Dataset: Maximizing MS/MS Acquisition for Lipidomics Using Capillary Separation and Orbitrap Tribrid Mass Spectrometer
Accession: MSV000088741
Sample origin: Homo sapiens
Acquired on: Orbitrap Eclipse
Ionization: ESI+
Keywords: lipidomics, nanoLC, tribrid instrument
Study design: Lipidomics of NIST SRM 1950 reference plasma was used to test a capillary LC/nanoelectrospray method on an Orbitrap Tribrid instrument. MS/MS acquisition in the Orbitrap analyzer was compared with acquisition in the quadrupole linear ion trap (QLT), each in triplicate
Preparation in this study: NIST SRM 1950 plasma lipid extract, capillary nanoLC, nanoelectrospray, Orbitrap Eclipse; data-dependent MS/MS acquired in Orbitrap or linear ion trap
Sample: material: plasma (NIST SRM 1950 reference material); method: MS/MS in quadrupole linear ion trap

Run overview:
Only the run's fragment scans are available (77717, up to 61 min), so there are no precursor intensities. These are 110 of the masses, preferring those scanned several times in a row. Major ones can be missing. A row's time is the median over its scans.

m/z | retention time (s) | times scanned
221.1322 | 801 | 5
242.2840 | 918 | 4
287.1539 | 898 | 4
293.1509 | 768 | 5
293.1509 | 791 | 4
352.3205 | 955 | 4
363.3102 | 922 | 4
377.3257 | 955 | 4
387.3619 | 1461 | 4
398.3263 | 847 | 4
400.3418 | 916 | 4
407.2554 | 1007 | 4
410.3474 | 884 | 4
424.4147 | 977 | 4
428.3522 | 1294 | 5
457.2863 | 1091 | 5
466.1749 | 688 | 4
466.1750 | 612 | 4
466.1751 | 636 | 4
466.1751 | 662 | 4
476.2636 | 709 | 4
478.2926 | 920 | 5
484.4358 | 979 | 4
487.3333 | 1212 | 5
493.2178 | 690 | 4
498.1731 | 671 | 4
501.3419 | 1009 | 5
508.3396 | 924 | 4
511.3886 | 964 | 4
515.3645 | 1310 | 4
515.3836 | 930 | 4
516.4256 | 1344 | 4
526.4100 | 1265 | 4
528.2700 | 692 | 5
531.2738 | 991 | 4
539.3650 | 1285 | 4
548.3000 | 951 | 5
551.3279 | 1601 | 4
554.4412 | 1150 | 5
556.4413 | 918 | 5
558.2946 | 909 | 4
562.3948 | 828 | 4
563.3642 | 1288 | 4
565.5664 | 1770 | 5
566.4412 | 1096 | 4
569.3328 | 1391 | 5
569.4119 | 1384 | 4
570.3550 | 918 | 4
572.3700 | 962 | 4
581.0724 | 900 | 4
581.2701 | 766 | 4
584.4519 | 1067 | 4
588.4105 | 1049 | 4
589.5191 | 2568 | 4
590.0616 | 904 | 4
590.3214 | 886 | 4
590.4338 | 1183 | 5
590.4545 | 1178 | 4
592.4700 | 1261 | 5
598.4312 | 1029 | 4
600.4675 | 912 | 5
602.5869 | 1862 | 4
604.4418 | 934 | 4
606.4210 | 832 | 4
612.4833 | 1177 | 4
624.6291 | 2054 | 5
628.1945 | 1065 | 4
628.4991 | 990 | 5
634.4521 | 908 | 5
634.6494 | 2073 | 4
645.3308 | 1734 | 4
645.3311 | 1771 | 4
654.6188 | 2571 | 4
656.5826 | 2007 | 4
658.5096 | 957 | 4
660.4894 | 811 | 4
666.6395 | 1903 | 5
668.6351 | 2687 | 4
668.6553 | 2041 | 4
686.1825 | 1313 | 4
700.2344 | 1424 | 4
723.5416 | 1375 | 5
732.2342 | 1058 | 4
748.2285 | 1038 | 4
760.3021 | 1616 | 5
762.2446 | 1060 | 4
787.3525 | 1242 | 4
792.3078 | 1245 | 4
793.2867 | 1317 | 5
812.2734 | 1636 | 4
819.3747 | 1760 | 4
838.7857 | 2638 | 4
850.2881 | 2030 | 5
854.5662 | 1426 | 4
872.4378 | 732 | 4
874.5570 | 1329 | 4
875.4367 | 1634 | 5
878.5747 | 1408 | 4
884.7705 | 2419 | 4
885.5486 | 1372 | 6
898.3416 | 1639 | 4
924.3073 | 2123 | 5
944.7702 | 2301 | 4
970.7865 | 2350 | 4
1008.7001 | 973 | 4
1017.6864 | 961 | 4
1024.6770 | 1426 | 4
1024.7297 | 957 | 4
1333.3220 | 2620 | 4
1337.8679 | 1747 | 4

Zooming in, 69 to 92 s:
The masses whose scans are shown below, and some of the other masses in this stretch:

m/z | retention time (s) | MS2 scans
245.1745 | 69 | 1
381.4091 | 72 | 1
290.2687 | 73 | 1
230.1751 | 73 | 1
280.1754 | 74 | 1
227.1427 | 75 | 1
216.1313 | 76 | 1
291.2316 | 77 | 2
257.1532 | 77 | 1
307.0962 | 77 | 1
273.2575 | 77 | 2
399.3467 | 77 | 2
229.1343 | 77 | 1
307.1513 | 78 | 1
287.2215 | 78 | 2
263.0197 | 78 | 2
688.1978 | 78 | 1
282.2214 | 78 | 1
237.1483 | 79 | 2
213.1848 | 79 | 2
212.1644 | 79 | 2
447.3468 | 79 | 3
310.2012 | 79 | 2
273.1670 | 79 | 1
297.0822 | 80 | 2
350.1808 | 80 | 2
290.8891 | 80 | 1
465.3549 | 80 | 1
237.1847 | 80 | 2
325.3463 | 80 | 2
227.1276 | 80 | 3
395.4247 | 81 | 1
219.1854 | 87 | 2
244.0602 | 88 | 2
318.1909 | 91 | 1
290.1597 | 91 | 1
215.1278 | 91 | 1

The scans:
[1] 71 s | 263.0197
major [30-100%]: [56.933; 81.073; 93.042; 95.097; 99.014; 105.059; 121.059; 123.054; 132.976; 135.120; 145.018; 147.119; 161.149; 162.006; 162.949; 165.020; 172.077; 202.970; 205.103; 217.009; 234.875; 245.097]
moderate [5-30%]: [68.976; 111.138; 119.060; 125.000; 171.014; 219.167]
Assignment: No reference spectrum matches. No formula scored well.

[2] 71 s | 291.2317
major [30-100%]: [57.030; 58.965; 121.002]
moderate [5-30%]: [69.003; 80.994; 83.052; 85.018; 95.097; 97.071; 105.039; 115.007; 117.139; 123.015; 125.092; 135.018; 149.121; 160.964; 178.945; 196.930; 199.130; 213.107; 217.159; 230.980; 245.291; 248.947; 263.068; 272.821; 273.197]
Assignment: Tentative composition C19H31O2+. Much of the strong signal is not assigned to this ion.

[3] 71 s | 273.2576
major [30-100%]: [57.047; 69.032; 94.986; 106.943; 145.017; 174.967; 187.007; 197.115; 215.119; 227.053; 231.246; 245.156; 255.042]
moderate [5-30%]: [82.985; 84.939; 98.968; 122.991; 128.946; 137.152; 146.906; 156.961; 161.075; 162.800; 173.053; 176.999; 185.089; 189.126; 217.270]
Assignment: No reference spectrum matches. No formula scored well. Neutral losses: C2H2O to 231.246.

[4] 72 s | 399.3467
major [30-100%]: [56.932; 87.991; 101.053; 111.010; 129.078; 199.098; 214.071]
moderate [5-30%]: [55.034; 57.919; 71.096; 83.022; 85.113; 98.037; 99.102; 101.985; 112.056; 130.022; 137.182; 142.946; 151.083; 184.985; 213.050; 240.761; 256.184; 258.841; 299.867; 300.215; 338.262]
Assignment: Tentative composition C24H47O4+. A better scan would help confirm this. Much of the strong signal is not assigned to this ion.

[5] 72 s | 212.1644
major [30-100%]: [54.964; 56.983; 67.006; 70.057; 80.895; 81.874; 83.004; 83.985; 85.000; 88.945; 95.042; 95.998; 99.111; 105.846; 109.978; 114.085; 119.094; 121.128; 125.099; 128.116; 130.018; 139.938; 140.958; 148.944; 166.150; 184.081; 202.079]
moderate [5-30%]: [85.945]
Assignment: Tentative composition C12H22NO2+. Much of the strong signal is not assigned to this ion.

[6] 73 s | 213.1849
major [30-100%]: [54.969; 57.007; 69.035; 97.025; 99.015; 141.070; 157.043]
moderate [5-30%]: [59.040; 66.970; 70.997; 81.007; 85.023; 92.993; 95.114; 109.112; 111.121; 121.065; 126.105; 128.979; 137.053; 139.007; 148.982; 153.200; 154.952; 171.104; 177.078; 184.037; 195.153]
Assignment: Tentative composition C13H25O2+. A better scan would help confirm this. Much of the strong signal is not assigned to this ion.

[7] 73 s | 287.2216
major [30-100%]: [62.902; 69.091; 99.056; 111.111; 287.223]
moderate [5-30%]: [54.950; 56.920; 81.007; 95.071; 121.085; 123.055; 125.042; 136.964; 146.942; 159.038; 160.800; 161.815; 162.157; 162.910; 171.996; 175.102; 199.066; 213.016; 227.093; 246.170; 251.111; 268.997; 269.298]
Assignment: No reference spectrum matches. No formula scored well.

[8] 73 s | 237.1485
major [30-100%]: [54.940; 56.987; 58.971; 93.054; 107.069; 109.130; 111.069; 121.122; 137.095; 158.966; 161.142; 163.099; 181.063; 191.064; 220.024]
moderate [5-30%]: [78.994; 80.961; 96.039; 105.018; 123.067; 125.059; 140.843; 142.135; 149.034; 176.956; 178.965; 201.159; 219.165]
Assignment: Tentative composition C14H21O3+. Much of the strong signal is not assigned to this ion.

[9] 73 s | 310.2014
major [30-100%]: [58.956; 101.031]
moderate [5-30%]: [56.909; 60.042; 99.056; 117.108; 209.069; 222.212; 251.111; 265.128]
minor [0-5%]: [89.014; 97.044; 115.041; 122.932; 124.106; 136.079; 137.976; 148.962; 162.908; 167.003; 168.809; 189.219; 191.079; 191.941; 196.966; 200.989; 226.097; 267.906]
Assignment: Tentative composition C17H28NO4+. Much of the strong signal is not assigned to this ion.

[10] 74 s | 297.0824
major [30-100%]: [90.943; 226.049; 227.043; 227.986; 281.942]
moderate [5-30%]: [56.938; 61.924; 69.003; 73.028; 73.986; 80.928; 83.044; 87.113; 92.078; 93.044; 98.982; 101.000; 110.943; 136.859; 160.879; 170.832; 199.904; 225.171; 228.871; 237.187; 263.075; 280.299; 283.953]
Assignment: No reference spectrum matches. No formula scored well.

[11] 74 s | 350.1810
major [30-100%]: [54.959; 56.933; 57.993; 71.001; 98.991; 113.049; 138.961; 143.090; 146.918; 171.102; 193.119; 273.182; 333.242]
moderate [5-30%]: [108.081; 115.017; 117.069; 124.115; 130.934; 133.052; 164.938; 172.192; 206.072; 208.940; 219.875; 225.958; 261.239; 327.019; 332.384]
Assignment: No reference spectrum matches. No formula scored well.

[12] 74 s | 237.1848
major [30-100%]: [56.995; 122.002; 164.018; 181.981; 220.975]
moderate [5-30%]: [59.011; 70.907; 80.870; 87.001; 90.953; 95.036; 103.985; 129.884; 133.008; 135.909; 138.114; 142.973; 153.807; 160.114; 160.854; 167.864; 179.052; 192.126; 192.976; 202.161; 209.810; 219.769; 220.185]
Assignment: Tentative composition C15H25O2+. Much of the strong signal is not assigned to this ion.

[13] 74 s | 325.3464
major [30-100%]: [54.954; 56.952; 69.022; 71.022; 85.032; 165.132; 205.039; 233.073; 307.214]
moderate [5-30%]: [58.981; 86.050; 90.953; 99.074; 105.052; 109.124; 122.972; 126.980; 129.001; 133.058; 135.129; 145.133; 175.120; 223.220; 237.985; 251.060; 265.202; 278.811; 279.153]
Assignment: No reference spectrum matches. No formula scored well.

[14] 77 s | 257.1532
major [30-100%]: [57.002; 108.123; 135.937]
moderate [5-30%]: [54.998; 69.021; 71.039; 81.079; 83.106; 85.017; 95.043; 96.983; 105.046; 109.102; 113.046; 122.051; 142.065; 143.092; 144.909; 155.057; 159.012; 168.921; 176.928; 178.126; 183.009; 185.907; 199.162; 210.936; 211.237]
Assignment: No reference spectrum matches. No formula scored well.

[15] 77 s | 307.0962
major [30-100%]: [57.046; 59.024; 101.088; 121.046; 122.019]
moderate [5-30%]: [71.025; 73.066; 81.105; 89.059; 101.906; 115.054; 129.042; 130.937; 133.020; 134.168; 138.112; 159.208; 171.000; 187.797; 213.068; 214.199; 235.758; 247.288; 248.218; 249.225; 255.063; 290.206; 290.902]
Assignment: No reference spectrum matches. No formula scored well.

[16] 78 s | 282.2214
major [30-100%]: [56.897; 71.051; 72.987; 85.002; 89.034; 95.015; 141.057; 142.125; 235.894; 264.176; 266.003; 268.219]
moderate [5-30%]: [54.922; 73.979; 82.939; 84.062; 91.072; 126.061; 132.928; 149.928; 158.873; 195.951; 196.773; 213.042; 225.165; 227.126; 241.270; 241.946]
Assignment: Tentative composition C20H28N+.

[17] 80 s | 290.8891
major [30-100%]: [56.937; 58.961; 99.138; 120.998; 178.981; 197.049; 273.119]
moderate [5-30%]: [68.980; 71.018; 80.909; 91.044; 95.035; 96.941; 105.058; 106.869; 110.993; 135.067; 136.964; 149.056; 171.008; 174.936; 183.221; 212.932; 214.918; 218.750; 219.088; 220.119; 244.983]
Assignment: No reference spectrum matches. No formula scored well.

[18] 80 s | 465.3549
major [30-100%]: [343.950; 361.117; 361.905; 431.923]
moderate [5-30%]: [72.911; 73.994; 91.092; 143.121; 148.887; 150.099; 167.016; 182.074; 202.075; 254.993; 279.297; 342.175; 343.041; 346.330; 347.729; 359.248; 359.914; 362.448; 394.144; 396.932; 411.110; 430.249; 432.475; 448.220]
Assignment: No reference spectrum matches. No formula scored well.

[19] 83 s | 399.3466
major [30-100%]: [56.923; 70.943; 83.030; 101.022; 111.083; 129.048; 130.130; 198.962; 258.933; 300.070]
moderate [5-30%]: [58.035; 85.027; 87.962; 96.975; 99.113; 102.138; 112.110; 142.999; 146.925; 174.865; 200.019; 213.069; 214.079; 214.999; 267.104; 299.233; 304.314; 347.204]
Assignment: Tentative composition C24H47O4+. A better scan would help confirm this. Much of the strong signal is not assigned to this ion.

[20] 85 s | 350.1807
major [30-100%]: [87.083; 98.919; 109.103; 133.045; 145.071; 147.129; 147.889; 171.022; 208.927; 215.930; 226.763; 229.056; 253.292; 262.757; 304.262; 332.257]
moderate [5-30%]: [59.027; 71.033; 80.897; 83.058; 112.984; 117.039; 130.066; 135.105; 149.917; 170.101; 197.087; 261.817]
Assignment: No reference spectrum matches. No formula scored well.

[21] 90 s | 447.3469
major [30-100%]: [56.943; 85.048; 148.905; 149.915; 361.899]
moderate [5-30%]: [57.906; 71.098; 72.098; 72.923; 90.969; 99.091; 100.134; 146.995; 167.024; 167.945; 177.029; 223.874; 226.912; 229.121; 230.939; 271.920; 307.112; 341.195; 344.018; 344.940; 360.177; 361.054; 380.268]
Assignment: Tentative composition C28H47O4+. A better scan would help confirm this. Much of the strong signal is not assigned to this ion.

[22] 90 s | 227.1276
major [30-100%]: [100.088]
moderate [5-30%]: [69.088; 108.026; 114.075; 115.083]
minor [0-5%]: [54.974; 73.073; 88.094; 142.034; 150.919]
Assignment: Tentative composition C12H19O4+. (p = 0.71).
Ranked candidates for C12H18O4 [M+H]+:
  Dibutyl squarate, CCCCOc1c(OCCCC)c(=O)c1=O, p=7%
  CCCCOC(=O)C1=CC(=O)CC(C)(C)O1, p=3%
  other, p=90%

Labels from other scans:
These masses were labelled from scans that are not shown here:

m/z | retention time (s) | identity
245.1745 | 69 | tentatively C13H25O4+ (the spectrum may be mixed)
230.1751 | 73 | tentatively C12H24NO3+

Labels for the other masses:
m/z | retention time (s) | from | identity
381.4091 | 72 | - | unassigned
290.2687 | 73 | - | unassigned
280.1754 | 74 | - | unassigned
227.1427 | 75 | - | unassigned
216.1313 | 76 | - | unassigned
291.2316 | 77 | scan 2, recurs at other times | tentatively C19H31O2+ (the spectrum may be mixed) (perhaps background, or a peak's tail)
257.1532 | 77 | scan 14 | unassigned
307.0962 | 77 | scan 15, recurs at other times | unassigned (perhaps background, or a peak's tail)
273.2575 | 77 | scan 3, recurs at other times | unassigned (perhaps background, or a peak's tail)
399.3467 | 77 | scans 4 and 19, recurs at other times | tentatively C24H47O4+ (the spectrum may be mixed) (perhaps background, or a peak's tail)
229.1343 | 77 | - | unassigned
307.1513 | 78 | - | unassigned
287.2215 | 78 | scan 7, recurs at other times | unassigned (perhaps background, or a peak's tail)
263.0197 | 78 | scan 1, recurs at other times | unassigned (perhaps background, or a peak's tail)
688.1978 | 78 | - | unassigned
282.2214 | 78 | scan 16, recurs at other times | tentatively C20H28N+ (perhaps background, or a peak's tail)
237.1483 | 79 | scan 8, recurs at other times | tentatively C14H21O3+ (the spectrum may be mixed) (perhaps background, or a peak's tail)
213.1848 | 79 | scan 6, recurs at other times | tentatively C13H25O2+ (the spectrum may be mixed) (perhaps background, or a peak's tail)
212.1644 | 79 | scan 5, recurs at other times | tentatively C12H22NO2+ (the spectrum may be mixed) (perhaps background, or a peak's tail)
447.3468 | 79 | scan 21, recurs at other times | tentatively C28H47O4+ (the spectrum may be mixed) (perhaps background, or a peak's tail)
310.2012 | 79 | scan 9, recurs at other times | tentatively C17H28NO4+ (the spectrum may be mixed) (perhaps background, or a peak's tail)
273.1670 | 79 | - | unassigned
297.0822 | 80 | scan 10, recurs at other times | unassigned (perhaps background, or a peak's tail)
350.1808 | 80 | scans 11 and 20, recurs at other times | unassigned (perhaps background, or a peak's tail)
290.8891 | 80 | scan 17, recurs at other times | unassigned (perhaps background, or a peak's tail)
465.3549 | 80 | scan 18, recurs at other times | unassigned (perhaps background, or a peak's tail)
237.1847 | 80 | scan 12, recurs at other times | tentatively C15H25O2+ (the spectrum may be mixed) (perhaps background, or a peak's tail)
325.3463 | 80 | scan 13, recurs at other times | unassigned (perhaps background, or a peak's tail)
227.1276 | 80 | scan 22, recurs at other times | tentatively C12H19O4+ (perhaps background, or a peak's tail)
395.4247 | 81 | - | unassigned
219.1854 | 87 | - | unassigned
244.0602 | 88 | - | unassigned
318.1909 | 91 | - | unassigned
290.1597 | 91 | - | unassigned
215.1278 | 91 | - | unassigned